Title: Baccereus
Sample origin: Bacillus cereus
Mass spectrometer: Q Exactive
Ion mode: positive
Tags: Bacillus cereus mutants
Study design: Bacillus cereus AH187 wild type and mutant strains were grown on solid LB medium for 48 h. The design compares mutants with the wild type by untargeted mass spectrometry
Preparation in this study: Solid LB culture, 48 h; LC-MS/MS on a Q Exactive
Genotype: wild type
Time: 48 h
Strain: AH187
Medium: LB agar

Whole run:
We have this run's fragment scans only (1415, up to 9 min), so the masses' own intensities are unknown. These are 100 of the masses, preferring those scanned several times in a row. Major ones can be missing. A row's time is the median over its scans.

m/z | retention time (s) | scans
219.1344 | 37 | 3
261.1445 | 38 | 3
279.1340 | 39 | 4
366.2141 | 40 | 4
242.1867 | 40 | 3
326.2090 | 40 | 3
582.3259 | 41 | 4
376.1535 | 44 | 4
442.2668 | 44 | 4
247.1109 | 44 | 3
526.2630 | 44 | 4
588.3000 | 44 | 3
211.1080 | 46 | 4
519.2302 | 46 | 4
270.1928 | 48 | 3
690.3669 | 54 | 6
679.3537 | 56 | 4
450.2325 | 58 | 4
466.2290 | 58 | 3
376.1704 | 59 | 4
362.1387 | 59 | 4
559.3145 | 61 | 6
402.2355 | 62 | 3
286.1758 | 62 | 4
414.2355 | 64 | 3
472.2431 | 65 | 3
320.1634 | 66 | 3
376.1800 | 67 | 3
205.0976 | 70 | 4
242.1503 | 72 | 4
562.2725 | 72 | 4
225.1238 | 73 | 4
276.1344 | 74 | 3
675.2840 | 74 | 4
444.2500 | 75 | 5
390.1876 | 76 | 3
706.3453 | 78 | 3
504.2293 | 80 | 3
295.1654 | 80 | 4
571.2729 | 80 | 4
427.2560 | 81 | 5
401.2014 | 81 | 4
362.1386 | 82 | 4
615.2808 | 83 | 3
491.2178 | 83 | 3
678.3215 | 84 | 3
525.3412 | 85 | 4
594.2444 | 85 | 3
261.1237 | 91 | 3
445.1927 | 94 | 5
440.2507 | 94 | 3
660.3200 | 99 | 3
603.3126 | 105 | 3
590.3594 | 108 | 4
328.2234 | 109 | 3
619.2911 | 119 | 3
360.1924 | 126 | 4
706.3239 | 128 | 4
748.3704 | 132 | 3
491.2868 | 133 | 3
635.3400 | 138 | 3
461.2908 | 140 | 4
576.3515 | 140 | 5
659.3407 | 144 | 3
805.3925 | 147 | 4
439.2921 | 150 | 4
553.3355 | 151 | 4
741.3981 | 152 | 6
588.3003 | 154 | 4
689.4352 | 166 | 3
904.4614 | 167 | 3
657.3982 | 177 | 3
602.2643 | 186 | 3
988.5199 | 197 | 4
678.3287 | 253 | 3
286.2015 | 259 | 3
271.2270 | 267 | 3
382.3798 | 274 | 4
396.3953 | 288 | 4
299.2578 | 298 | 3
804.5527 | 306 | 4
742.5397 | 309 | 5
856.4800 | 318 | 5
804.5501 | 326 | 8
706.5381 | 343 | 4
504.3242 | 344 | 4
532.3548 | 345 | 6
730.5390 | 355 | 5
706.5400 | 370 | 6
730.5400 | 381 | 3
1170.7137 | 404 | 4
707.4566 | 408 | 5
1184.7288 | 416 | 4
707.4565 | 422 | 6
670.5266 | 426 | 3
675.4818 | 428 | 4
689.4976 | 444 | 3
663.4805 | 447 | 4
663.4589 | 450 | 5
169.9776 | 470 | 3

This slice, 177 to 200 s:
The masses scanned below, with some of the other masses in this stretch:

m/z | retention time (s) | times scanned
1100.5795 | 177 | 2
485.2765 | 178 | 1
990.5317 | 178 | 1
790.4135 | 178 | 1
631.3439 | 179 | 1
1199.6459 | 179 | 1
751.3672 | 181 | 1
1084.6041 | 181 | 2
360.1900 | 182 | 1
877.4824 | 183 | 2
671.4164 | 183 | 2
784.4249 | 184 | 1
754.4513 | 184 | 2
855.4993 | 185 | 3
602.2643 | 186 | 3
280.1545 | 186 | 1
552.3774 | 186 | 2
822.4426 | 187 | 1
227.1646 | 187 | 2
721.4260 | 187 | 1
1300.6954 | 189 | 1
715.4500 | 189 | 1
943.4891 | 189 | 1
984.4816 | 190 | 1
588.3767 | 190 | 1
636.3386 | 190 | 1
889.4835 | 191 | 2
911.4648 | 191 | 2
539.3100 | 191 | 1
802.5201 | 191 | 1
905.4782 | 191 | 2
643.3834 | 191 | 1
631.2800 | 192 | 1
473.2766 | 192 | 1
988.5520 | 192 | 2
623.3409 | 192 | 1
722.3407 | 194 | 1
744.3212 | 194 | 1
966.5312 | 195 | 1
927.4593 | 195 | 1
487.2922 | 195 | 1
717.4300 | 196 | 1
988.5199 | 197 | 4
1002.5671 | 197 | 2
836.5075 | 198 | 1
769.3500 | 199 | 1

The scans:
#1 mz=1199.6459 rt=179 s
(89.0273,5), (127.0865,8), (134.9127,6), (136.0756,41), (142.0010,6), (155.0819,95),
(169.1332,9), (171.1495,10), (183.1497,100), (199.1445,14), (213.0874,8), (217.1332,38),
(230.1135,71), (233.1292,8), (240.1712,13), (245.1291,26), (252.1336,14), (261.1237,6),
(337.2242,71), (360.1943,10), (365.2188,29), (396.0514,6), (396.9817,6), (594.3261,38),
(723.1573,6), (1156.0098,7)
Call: Low-mass fragments fit 171.1495 C9H19N2O+, 155.0819 C7H11N2O2+, 127.0865 C6H11N2O+. No formula scored well. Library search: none.

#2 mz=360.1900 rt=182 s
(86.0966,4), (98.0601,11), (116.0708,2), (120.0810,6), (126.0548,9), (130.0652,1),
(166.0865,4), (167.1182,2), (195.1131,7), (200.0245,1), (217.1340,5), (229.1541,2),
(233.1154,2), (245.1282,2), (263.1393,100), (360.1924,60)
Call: Tentatively Pro-Pro-Phe, O=C(O)C(Cc1ccccc1)NC(=O)C1CCCN1C(=O)C1CCCN1 or a related isomer (C19H25N3O4, [M+H]+). Confidence 0.56. Class: Polypeptides.
Fragment ions:
- 98.0601 = C5H8NO+
- 120.0810 = C8H10N+
- 126.0548 = C6H8NO2+
- 166.0865 = C9H12NO2+
- 195.1131 = C10H15N2O2+
- 217.1340 = C13H17N2O+
- 263.1393 = C14H19N2O3+ (C5H7NO lost)
- 360.1924 = C19H26N3O4+ (precursor)

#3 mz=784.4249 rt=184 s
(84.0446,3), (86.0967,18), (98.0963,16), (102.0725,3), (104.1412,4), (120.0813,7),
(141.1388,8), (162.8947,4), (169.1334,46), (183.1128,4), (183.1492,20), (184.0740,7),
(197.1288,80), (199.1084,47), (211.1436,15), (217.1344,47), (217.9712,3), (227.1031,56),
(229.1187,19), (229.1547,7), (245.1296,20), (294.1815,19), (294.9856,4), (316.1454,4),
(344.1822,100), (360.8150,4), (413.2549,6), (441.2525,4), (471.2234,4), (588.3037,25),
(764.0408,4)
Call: Ion C39H58N7O10+, likely [M+H]+ of C39H57N7O10; structure open. Confidence 0.80. Class: Carboxylic acids and derivatives.
Fragment ions:
- 86.0967 = C5H12N+
- 98.0963 = C6H12N+
- 120.0813 = C8H10N+
- 141.1388 = C8H17N2+
- 169.1334 = C9H17N2O+
- 183.1492 = C10H19N2O+
- 197.1288 = C10H17N2O2+
- 199.1084 = C9H15N2O3+
- 211.1436 = C11H19N2O2+
- 217.1344 = C13H17N2O+
- 229.1187 = C10H17N2O4+
- 229.1547 = C11H21N2O3+
- 245.1296 = C14H17N2O2+
- 294.1815 = C15H24N3O3+
- 588.3037 = C29H42N5O8+

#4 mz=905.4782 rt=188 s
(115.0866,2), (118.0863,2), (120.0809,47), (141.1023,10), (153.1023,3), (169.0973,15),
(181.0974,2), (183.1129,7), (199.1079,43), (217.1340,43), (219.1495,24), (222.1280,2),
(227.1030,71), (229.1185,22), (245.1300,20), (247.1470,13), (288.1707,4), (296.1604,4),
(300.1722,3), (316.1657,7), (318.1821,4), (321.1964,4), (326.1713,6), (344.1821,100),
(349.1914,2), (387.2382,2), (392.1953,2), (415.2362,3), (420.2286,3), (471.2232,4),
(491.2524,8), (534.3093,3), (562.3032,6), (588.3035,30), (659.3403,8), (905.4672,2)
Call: Tentatively CC(NC(=O)C(NC(=O)C(N)Cc1ccccc1)C(C)C)C(=O)N1CCCC1C(=O)NC(Cc1ccccc1)C(=O)N1CCCC1C(=O)NC(CCC(=O)O)C(=O)NC(C(=O)O)C(C)C or a related isomer (C46H64N8O11, [M+H]+). Confidence 0.69. Class: Carboxylic acids and derivatives.
Fragment ions:
- 120.0809 = C8H10N+
- 141.1023 = C7H13N2O+
- 169.0973 = C8H13N2O2+
- 183.1129 = C9H15N2O2+
- 199.1079 = C9H15N2O3+
- 217.1340 = C13H17N2O+
- 219.1495 = C13H19N2O+
- 227.1030 = C10H15N2O4+
- 229.1185 = C10H17N2O4+
- 288.1707 = C16H22N3O2+
- 316.1657 = C17H22N3O3+
- 318.1821 = C17H24N3O3+
- 321.1964 = C21H25N2O+
- 588.3035 = C29H42N5O8+
- 905.4672 = C46H65N8O11+ (precursor)

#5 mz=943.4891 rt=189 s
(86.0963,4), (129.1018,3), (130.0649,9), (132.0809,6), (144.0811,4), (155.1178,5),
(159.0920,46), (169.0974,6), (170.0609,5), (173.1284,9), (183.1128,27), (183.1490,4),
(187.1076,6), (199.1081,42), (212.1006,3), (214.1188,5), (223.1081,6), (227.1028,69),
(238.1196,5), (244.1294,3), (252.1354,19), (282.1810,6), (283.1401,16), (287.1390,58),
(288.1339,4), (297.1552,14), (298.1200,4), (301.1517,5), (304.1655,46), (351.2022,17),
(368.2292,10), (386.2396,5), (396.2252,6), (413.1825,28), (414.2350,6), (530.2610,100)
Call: Ion C44H67N10O13+, likely [M+H]+ of C44H66N10O13; structure open. Confidence 0.81. Class: Polypeptides.
Fragment ions:
- 130.0649 = C9H8N+
- 132.0809 = C9H10N+
- 155.1178 = C8H15N2O+
- 159.0920 = C10H11N2+
- 169.0974 = C8H13N2O2+
- 170.0609 = C11H8NO+
- 173.1284 = C8H17N2O2+
- 183.1128 = C9H15N2O2+
- 183.1490 = C10H19N2O+
- 187.1076 = C8H15N2O3+
- 199.1081 = C9H15N2O3+
- 214.1188 = C9H16N3O3+
- 223.1081 = C11H15N2O3+
- 227.1028 = C10H15N2O4+
- 238.1196 = C11H16N3O3+
- 252.1354 = C12H18N3O3+
- 282.1810 = C14H24N3O3+
- 287.1390 = C16H19N2O3+
- 304.1655 = C16H22N3O3+

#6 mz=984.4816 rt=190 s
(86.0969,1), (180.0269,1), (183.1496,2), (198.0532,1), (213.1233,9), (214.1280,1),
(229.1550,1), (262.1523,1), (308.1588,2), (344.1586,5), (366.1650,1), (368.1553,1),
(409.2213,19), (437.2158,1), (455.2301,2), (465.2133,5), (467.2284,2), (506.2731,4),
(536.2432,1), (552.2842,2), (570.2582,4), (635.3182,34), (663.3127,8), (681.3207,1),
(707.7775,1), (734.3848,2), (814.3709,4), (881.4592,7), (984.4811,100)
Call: Ion formula probably C48H67N9NaO12+. Confidence 0.74. Class: Carboxylic acids and derivatives.
Fragment ions:
- 183.1496 = C10H19N2O+
- 213.1233 = C10H17N2O3+
- 881.4592 = C47H61N8O9+
- 984.4811 = C48H67N9NaO12+ (precursor)

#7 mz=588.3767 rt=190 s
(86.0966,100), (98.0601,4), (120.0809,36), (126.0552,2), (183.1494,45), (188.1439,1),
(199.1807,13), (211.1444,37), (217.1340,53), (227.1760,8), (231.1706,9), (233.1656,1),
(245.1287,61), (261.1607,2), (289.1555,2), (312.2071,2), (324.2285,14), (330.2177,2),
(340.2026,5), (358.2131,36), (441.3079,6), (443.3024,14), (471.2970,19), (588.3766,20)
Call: Tentatively CCC(C)C(NC(=O)C1CCCN1C(=O)C(N)Cc1ccccc1)C(=O)NC(CC(C)C)C(=O)NC(C(=O)O)C(C)C or a related isomer (C31H49N5O6, [M+H]+). Confidence 0.53. Class: Polypeptides.
Fragment ions:
- 86.0966 = C5H12N+
- 120.0809 = C8H10N+
- 183.1494 = C10H19N2O+
- 199.1807 = C11H23N2O+
- 211.1444 = C11H19N2O2+
- 217.1340 = C13H17N2O+
- 227.1760 = C12H23N2O2+
- 231.1706 = C11H23N2O3+
- 245.1287 = C14H17N2O2+
- 324.2285 = C17H30N3O3+
- 340.2026 = C20H26N3O2+
- 358.2131 = C20H28N3O3+
- 441.3079 = C22H41N4O5+
- 443.3024 = C25H39N4O3+
- 471.2970 = C26H39N4O4+
- 588.3766 = C31H50N5O6+ (precursor)

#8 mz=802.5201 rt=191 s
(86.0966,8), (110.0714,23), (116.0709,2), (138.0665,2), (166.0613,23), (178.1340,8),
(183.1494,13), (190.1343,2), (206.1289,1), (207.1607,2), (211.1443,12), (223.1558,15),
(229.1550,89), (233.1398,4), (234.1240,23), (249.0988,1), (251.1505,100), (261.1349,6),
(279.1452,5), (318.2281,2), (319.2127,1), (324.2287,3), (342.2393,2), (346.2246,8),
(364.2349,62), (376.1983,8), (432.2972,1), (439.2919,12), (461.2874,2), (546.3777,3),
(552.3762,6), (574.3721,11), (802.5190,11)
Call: Tentatively CC(C)CC(N)C(=O)NC(Cc1cnc[nH]1)C(=O)NC(CC(C)C)C(=O)N1CCCC1C(=O)NC(CC(C)C)C(=O)N1CCCC1C(=O)NC(CC(C)C)C(=O)O or a related isomer (C40H67N9O8, [M+H]+). Confidence 0.58. Class: Polypeptides.
Fragment ions:
- 86.0966 = C5H12N+
- 110.0714 = C5H8N3+
- 166.0613 = C7H8N3O2+
- 178.1340 = C10H16N3+
- 183.1494 = C10H19N2O+
- 211.1443 = C11H19N2O2+
- 223.1558 = C11H19N4O+
- 229.1550 = C11H21N2O3+
- 233.1398 = C12H17N4O+
- 234.1240 = C12H16N3O2+
- 251.1505 = C12H19N4O2+
- 261.1349 = C13H17N4O2+
- 346.2246 = C18H28N5O2+
- 802.5190 = C40H68N9O8+ (precursor)

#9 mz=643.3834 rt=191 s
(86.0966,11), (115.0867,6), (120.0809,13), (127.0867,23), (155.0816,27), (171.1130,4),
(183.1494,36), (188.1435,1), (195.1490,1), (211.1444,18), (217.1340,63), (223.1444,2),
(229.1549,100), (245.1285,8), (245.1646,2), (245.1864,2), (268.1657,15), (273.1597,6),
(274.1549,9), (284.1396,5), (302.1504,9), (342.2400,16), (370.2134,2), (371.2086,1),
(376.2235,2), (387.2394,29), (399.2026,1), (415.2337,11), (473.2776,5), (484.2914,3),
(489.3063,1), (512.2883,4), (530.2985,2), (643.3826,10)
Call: Tentatively CCC(C)C(NC(=O)C1CCCN1C(=O)C(Cc1ccccc1)NC(=O)C1CCCN1C(=O)CN)C(=O)NC(CC(C)C)C(=O)O or a related isomer (C33H50N6O7, [M+H]+). Confidence 0.51. Class: Polypeptides.
Fragment ions:
- 86.0966 = C5H12N+
- 115.0867 = C5H11N2O+
- 120.0809 = C8H10N+
- 127.0867 = C6H11N2O+
- 155.0816 = C7H11N2O2+
- 171.1130 = C8H15N2O2+
- 183.1494 = C10H19N2O+
- 211.1444 = C11H19N2O2+
- 217.1340 = C13H17N2O+
- 229.1549 = C11H21N2O3+
- 245.1285 = C14H17N2O2+
- 268.1657 = C13H22N3O3+
- 273.1597 = C16H21N2O2+
- 274.1549 = C15H20N3O2+
- 284.1396 = C16H18N3O2+
- 302.1504 = C16H20N3O3+
- 342.2400 = C17H32N3O4+
- 415.2337 = C22H31N4O4+
- 473.2776 = C25H37N4O5+
- 643.3826 = C33H51N6O7+ (precursor)

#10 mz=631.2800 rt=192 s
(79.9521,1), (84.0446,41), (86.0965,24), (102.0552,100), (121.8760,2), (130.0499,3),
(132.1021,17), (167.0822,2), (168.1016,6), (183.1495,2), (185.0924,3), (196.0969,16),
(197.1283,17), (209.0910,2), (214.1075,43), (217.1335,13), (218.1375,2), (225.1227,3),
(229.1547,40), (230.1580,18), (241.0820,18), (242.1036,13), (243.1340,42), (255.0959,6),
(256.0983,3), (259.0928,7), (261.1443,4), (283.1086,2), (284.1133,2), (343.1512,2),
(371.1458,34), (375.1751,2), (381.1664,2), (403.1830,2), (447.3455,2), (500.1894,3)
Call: Ion C27H43N4O13+, likely [M+H]+ of C27H42N4O13; structure open. Confidence 0.83. Class: Carboxylic acids and derivatives.
Structure candidates for C27H42N4O13 [M+H]+, most likely first:
- 0.10 CC(C)CC(NC(=O)C(CCC(=O)O)NC(=O)C(CCC(=O)O)NC(=O)C(CC(C)C)NC(=O)C(=O)CCC(=O)O)C(=O)O (in silico)
- 0.03 CCC(C)C(NC(=O)C(CCC(=O)O)NC(=O)C(CCC(=O)O)NC(=O)C(CC(C)C)NC(=O)C(=O)CCC(=O)O)C(=O)O (in silico)
- 0.87 something else
Fragment ions:
- 84.0446 = C4H6NO+
- 86.0965 = C5H12N+
- 102.0552 = C4H8NO2+
- 132.1021 = C6H14NO2+
- 168.1016 = C9H14NO2+
- 196.0969 = C10H14NO3+
- 197.1283 = C10H17N2O2+
- 214.1075 = C10H16NO4+
- 217.1335 = C13H17N2O+
- 229.1547 = C11H21N2O3+
- 241.0820 = C10H13N2O5+
- 242.1036 = C11H16NO5+
- 243.1340 = C11H19N2O4+
- 259.0928 = C10H15N2O6+
- 371.1458 = C16H23N2O8+

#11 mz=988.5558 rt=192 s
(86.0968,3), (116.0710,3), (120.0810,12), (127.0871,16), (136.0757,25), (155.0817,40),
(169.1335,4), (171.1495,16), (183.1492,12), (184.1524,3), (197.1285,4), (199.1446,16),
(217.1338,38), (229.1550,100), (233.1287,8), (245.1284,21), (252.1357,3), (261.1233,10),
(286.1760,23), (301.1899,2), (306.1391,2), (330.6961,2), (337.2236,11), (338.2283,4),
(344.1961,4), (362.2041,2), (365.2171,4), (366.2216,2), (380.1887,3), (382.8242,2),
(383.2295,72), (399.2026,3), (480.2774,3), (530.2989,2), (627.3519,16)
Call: Low-mass fragments fit 171.1495 C9H19N2O+, 155.0817 C7H11N2O2+, 136.0757 C8H10NO+, 127.0871 C6H11N2O+, 120.0810 C8H10N+. Commonly read as 136.0757 (tyrosine immonium), though other structures fit. No formula scored well. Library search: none.

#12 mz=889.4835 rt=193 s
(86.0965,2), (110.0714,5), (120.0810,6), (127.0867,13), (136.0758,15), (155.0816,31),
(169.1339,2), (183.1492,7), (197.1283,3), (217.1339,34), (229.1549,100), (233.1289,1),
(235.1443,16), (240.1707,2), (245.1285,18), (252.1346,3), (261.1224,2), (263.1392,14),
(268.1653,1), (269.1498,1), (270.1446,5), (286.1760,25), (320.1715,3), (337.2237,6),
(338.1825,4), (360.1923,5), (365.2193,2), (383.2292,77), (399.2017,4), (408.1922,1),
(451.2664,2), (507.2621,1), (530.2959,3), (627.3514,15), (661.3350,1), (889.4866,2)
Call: Tentatively CCC(C)C(NC(=O)C1CCCN1C(=O)CNC(=O)C1CCCN1C(=O)C(Cc1ccccc1)NC(=O)C1CCCN1C(=O)C(Cc1ccc(O)cc1)NC(=O)C(N)C(C)C)C(=O)O or a related isomer (C46H64N8O10, [M+H]+). Confidence 0.51. Class: Carboxylic acids and derivatives.
Structure candidates for C46H64N8O10 [M+H]+, most likely first:
- 0.37 CCC(C)C(NC(=O)C1CCCN1C(=O)CNC(=O)C1CCCN1C(=O)C(Cc1ccccc1)NC(=O)C1CCCN1C(=O)C(Cc1ccc(O)cc1)NC(=O)C(N)C(C)C)C(=O)O
- 0.03 CCC(C)C(NC(=O)C1CCCN1C(=O)CNC(=O)C1CCCN1C(=O)C(Cc1ccccc1)NC(=O)C1CCCN1C(=O)C(NC(=O)C(N)Cc1ccc(O)cc1)C(C)C)C(=O)O (in silico)
- 0.60 something else
Fragment ions:
- 110.0714 = C5H8N3+
- 120.0810 = C8H10N+
- 127.0867 = C6H11N2O+
- 136.0758 = C8H10NO+
- 155.0816 = C7H11N2O2+
- 183.1492 = C10H19N2O+
- 217.1339 = C13H17N2O+
- 229.1549 = C11H21N2O3+
- 235.1443 = C13H19N2O2+
- 245.1285 = C14H17N2O2+
- 263.1392 = C14H19N2O3+
- 270.1446 = C12H20N3O4+
- 286.1760 = C13H24N3O4+
- 889.4866 = C46H65N8O10+ (precursor)

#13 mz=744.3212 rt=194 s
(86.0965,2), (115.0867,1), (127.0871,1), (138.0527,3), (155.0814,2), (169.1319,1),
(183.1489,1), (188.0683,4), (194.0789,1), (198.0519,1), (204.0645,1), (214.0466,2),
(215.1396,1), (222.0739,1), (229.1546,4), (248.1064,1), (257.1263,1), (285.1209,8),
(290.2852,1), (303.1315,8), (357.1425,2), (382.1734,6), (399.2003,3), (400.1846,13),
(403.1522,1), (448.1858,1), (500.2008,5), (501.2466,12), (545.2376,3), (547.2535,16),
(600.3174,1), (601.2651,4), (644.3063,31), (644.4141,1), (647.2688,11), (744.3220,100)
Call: Ion C37H47N5NaO10+, likely [M+Na]+ of C37H47N5O10; structure open. Confidence 0.74.
Fragment ions:
- 86.0965 = C5H12N+
- 138.0527 = C5H9NNaO2+
- 155.0814 = C7H11N2O2+
- 188.0683 = C9H11NNaO2+
- 214.0466 = C7H8N3O5+
- 229.1546 = C11H21N2O3+
- 744.3220 = C37H47N5NaO10+ (precursor)

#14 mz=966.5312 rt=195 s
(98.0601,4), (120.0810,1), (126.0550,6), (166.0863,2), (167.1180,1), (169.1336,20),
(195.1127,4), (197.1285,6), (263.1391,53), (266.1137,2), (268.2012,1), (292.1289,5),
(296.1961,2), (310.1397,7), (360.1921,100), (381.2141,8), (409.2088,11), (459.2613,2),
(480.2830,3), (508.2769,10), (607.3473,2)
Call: Ion C48H72N9O12+, likely [M+H]+ of C48H71N9O12; structure open. Confidence 0.73.
Fragment ions:
- 98.0601 = C5H8NO+
- 126.0550 = C6H8NO2+
- 169.1336 = C9H17N2O+
- 197.1285 = C10H17N2O2+
- 263.1391 = C14H19N2O3+
- 292.1289 = C14H18N3O4+
- 310.1397 = C14H20N3O5+

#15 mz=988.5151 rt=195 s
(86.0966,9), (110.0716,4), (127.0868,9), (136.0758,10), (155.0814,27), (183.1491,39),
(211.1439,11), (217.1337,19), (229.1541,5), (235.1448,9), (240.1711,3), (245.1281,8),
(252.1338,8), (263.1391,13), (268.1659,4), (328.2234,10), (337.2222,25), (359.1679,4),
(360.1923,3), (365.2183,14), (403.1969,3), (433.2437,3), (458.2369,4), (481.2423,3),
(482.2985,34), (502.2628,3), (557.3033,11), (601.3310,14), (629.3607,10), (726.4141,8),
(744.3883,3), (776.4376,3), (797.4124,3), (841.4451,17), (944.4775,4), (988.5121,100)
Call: Ion C48H71N9NaO12+, likely [M+Na]+ of C48H71N9O12; structure open. Another ion of the same compound would help confirm this. Confidence 0.70.
Fragment ions:
- 86.0966 = C5H12N+
- 110.0716 = C5H8N3+
- 127.0868 = C6H11N2O+
- 136.0758 = C8H10NO+
- 155.0814 = C7H11N2O2+
- 183.1491 = C10H19N2O+
- 211.1439 = C11H19N2O2+
- 217.1337 = C13H17N2O+
- 229.1541 = C11H21N2O3+
- 235.1448 = C13H19N2O2+
- 240.1711 = C12H22N3O2+
- 245.1281 = C14H17N2O2+
- 252.1338 = C12H18N3O3+
- 263.1391 = C14H19N2O3+
- 268.1659 = C13H22N3O3+
- 944.4775 = C47H67N7NaO12+ (CH4N2 lost)
- 988.5121 = C48H71N9NaO12+ (precursor)

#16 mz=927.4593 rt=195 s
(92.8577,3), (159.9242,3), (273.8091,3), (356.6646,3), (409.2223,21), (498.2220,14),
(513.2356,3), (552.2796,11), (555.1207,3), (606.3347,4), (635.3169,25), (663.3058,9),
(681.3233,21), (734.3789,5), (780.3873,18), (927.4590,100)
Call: Comes out with scan 4, and the two masses fit one molecule, C46H64N8O11, as [M+H]+ there and [M+Na]+ here. From this scan alone: Tentatively CC(NC(=O)C(N)C(C)C)C(=O)N1CCCC1C(=O)NC(Cc1ccccc1)C(=O)N1CCCC1C(=O)NC(CCC(=O)O)C(=O)NC(C(=O)NC(Cc1ccccc1)C(=O)O)C(C)C or a related isomer (C46H64N8O11, [M+Na]+). Confidence 0.51. Class: Carboxylic acids and derivatives. Another ion of the same compound would help confirm this.

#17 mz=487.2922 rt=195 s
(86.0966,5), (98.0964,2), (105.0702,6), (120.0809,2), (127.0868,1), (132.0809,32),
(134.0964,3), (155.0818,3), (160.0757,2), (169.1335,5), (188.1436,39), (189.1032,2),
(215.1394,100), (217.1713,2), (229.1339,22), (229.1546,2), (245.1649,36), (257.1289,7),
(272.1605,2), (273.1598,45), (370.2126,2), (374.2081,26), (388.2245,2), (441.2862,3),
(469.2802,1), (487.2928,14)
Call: Ion C26H39N4O5+, likely [M+H]+ of C26H38N4O5; structure open. Confidence 0.78.
Fragment ions:
- 86.0966 = C5H12N+
- 105.0702 = C8H9+
- 132.0809 = C9H10N+
- 169.1335 = C9H17N2O+
- 188.1436 = C13H18N+
- 215.1394 = C10H19N2O3+
- 229.1339 = C14H17N2O+
- 245.1649 = C15H21N2O+
- 257.1289 = C15H17N2O2+
- 273.1598 = C16H21N2O2+
- 374.2081 = C20H28N3O4+
- 487.2928 = C26H39N4O5+ (precursor)

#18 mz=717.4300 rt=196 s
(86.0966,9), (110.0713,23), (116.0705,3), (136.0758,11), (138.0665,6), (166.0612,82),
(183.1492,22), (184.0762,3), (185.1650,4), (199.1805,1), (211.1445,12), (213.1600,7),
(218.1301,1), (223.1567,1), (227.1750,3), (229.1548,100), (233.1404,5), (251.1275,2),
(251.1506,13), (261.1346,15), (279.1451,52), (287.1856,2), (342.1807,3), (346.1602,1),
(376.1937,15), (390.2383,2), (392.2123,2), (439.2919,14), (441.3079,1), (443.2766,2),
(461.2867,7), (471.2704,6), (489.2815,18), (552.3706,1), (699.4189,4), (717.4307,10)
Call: Ion C35H57N8O8+, likely [M+H]+ of C35H56N8O8; structure open. Confidence 0.86.
Fragment ions:
- 86.0966 = C5H12N+
- 110.0713 = C5H8N3+
- 136.0758 = C8H10NO+
- 138.0665 = C6H8N3O+
- 166.0612 = C7H8N3O2+
- 183.1492 = C10H19N2O+
- 211.1445 = C11H19N2O2+
- 213.1600 = C11H21N2O2+
- 229.1548 = C11H21N2O3+
- 233.1404 = C12H17N4O+
- 251.1506 = C12H19N4O2+
- 376.1937 = C13H26N7O6+
- 489.2815 = C24H37N6O5+
- 717.4307 = C35H57N8O8+ (precursor)

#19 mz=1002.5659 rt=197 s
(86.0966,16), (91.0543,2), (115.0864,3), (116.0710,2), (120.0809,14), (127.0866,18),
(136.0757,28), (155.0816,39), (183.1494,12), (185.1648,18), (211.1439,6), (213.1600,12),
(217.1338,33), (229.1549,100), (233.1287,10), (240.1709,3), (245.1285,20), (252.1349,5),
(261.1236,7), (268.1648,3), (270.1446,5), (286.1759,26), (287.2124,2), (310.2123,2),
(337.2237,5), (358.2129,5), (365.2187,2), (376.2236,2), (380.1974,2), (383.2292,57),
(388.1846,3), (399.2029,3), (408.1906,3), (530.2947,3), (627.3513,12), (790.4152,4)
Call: Ion formula probably C52H76N9O11+. Confidence 0.56.
Fragment ions:
- 86.0966 = C5H12N+
- 120.0809 = C8H10N+
- 127.0866 = C6H11N2O+
- 136.0757 = C8H10NO+
- 155.0816 = C7H11N2O2+
- 183.1494 = C10H19N2O+
- 185.1648 = C10H21N2O+
- 211.1439 = C11H19N2O2+
- 213.1600 = C11H21N2O2+
- 217.1338 = C13H17N2O+
- 229.1549 = C11H21N2O3+
- 233.1287 = C13H17N2O2+
- 245.1285 = C14H17N2O2+
- 252.1349 = C12H18N3O3+
- 261.1236 = C14H17N2O3+
- 270.1446 = C12H20N3O4+
- 286.1759 = C13H24N3O4+
- 358.2129 = C20H28N3O3+

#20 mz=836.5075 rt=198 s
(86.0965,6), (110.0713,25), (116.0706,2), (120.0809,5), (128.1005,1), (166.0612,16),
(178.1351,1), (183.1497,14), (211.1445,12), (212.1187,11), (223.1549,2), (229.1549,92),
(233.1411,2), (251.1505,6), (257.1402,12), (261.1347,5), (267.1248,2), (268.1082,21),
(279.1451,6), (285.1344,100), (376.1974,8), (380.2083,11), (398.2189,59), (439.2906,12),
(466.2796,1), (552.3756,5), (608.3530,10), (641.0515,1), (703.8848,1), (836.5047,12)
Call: Low-mass fragments fit 110.0713 C5H8N3+, 86.0965 C5H12N+. Commonly read as 110.0713 (histidine immonium), though other structures fit. No formula scored well. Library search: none.

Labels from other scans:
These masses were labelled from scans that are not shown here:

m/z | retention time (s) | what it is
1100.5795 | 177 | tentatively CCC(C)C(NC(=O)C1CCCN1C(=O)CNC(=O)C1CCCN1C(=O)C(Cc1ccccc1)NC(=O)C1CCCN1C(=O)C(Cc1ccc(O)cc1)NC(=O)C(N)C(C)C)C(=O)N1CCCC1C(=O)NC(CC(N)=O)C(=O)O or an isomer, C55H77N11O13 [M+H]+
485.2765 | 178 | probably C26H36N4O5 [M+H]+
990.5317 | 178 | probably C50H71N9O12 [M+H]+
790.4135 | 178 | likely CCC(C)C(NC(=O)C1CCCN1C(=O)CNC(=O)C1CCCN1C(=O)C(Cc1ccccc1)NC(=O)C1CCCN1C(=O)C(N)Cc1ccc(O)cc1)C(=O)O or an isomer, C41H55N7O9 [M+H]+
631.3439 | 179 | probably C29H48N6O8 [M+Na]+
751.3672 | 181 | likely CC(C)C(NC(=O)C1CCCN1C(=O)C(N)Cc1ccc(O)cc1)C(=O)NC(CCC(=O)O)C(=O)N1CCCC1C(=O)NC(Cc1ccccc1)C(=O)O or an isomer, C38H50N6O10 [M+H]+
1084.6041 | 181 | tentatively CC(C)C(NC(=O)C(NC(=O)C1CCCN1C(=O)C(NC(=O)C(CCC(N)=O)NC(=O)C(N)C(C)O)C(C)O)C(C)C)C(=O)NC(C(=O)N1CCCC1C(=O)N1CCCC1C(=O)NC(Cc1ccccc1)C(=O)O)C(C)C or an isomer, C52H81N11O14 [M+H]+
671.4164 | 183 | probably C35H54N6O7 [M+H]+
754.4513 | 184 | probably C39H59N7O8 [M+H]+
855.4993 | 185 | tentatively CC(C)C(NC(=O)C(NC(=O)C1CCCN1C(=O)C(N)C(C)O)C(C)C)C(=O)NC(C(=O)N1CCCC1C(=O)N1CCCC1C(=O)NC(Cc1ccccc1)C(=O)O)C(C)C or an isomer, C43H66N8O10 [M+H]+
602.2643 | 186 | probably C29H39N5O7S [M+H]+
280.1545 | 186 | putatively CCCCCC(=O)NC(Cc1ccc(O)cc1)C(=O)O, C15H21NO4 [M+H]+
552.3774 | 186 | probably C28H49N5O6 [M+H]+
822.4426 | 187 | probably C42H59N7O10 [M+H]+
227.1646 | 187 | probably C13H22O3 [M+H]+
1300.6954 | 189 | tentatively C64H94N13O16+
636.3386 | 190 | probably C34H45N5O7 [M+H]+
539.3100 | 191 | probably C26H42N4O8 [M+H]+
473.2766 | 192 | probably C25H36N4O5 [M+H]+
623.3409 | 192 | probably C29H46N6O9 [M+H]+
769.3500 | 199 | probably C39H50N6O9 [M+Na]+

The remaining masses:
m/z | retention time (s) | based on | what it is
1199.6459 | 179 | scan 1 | unknown
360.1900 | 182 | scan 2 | tentatively Pro-Pro-Phe or an isomer, C19H25N3O4 [M+H]+
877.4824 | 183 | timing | probably [M+Na]+ of the molecule that gives 855.4993 (C43H66N8O10)
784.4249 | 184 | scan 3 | probably C39H57N7O10 [M+H]+
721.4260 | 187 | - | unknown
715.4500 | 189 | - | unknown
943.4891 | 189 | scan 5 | probably C44H66N10O13 [M+H]+
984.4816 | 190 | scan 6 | tentatively C48H67N9NaO12+
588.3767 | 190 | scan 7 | tentatively CCC(C)C(NC(=O)C1CCCN1C(=O)C(N)Cc1ccccc1)C(=O)NC(CC(C)C)C(=O)NC(C(=O)O)C(C)C or an isomer, C31H49N5O6 [M+H]+
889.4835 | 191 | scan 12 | tentatively CCC(C)C(NC(=O)C1CCCN1C(=O)CNC(=O)C1CCCN1C(=O)C(Cc1ccccc1)NC(=O)C1CCCN1C(=O)C(Cc1ccc(O)cc1)NC(=O)C(N)C(C)C)C(=O)O or an isomer, C46H64N8O10 [M+H]+
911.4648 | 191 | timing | probably [M+Na]+ of the molecule that gives 889.4835 (C46H64N8O10)
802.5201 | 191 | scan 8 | tentatively CC(C)CC(N)C(=O)NC(Cc1cnc[nH]1)C(=O)NC(CC(C)C)C(=O)N1CCCC1C(=O)NC(CC(C)C)C(=O)N1CCCC1C(=O)NC(CC(C)C)C(=O)O or an isomer, C40H67N9O8 [M+H]+
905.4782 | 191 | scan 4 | tentatively CC(NC(=O)C(NC(=O)C(N)Cc1ccccc1)C(C)C)C(=O)N1CCCC1C(=O)NC(Cc1ccccc1)C(=O)N1CCCC1C(=O)NC(CCC(=O)O)C(=O)NC(C(=O)O)C(C)C or an isomer, C46H64N8O11 [M+H]+
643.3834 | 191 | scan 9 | tentatively CCC(C)C(NC(=O)C1CCCN1C(=O)C(Cc1ccccc1)NC(=O)C1CCCN1C(=O)CN)C(=O)NC(CC(C)C)C(=O)O or an isomer, C33H50N6O7 [M+H]+
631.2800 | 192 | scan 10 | probably C27H42N4O13 [M+H]+
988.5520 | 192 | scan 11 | unknown
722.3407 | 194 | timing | probably [M+H]+ of the molecule that gives 744.3212 (C37H47N5O10)
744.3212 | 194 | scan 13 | probably C37H47N5O10 [M+Na]+
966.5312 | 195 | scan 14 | probably C48H71N9O12 [M+H]+
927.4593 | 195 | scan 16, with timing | tentatively CC(NC(=O)C(N)C(C)C)C(=O)N1CCCC1C(=O)NC(Cc1ccccc1)C(=O)N1CCCC1C(=O)NC(CCC(=O)O)C(=O)NC(C(=O)NC(Cc1ccccc1)C(=O)O)C(C)C or an isomer, C46H64N8O11 [M+Na]+, though it may just be [M+Na]+ of the molecule that gives 905.4782 (C46H64N8O11)
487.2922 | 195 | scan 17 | probably C26H38N4O5 [M+H]+
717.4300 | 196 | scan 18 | probably C35H56N8O8 [M+H]+
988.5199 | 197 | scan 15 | probably C48H71N9O12 [M+Na]+
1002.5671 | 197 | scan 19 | tentatively C52H76N9O11+
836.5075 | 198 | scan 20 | unknown

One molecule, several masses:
- At 185 s, 2 masses probably come from one molecule, tentatively CC(C)C(NC(=O)C(NC(=O)C1CCCN1C(=O)C(N)C(C)O)C(C)C)C(=O)NC(C(=O)N1CCCC1C(=O)N1CCCC1C(=O)NC(Cc1ccccc1)C(=O)O)C(C)C or an isomer (C43H66N8O10): 855.4993 [M+H]+ and 877.4824 [M+Na]+.
- At 191 s, 2 masses probably come from one molecule, tentatively CCC(C)C(NC(=O)C1CCCN1C(=O)CNC(=O)C1CCCN1C(=O)C(Cc1ccccc1)NC(=O)C1CCCN1C(=O)C(Cc1ccc(O)cc1)NC(=O)C(N)C(C)C)C(=O)O or an isomer (C46H64N8O10): 889.4835 [M+H]+ and 911.4648 [M+Na]+.
- At 194 s, 2 masses probably come from one molecule, C37H47N5O10: 744.3212 [M+Na]+ and 722.3407 [M+H]+.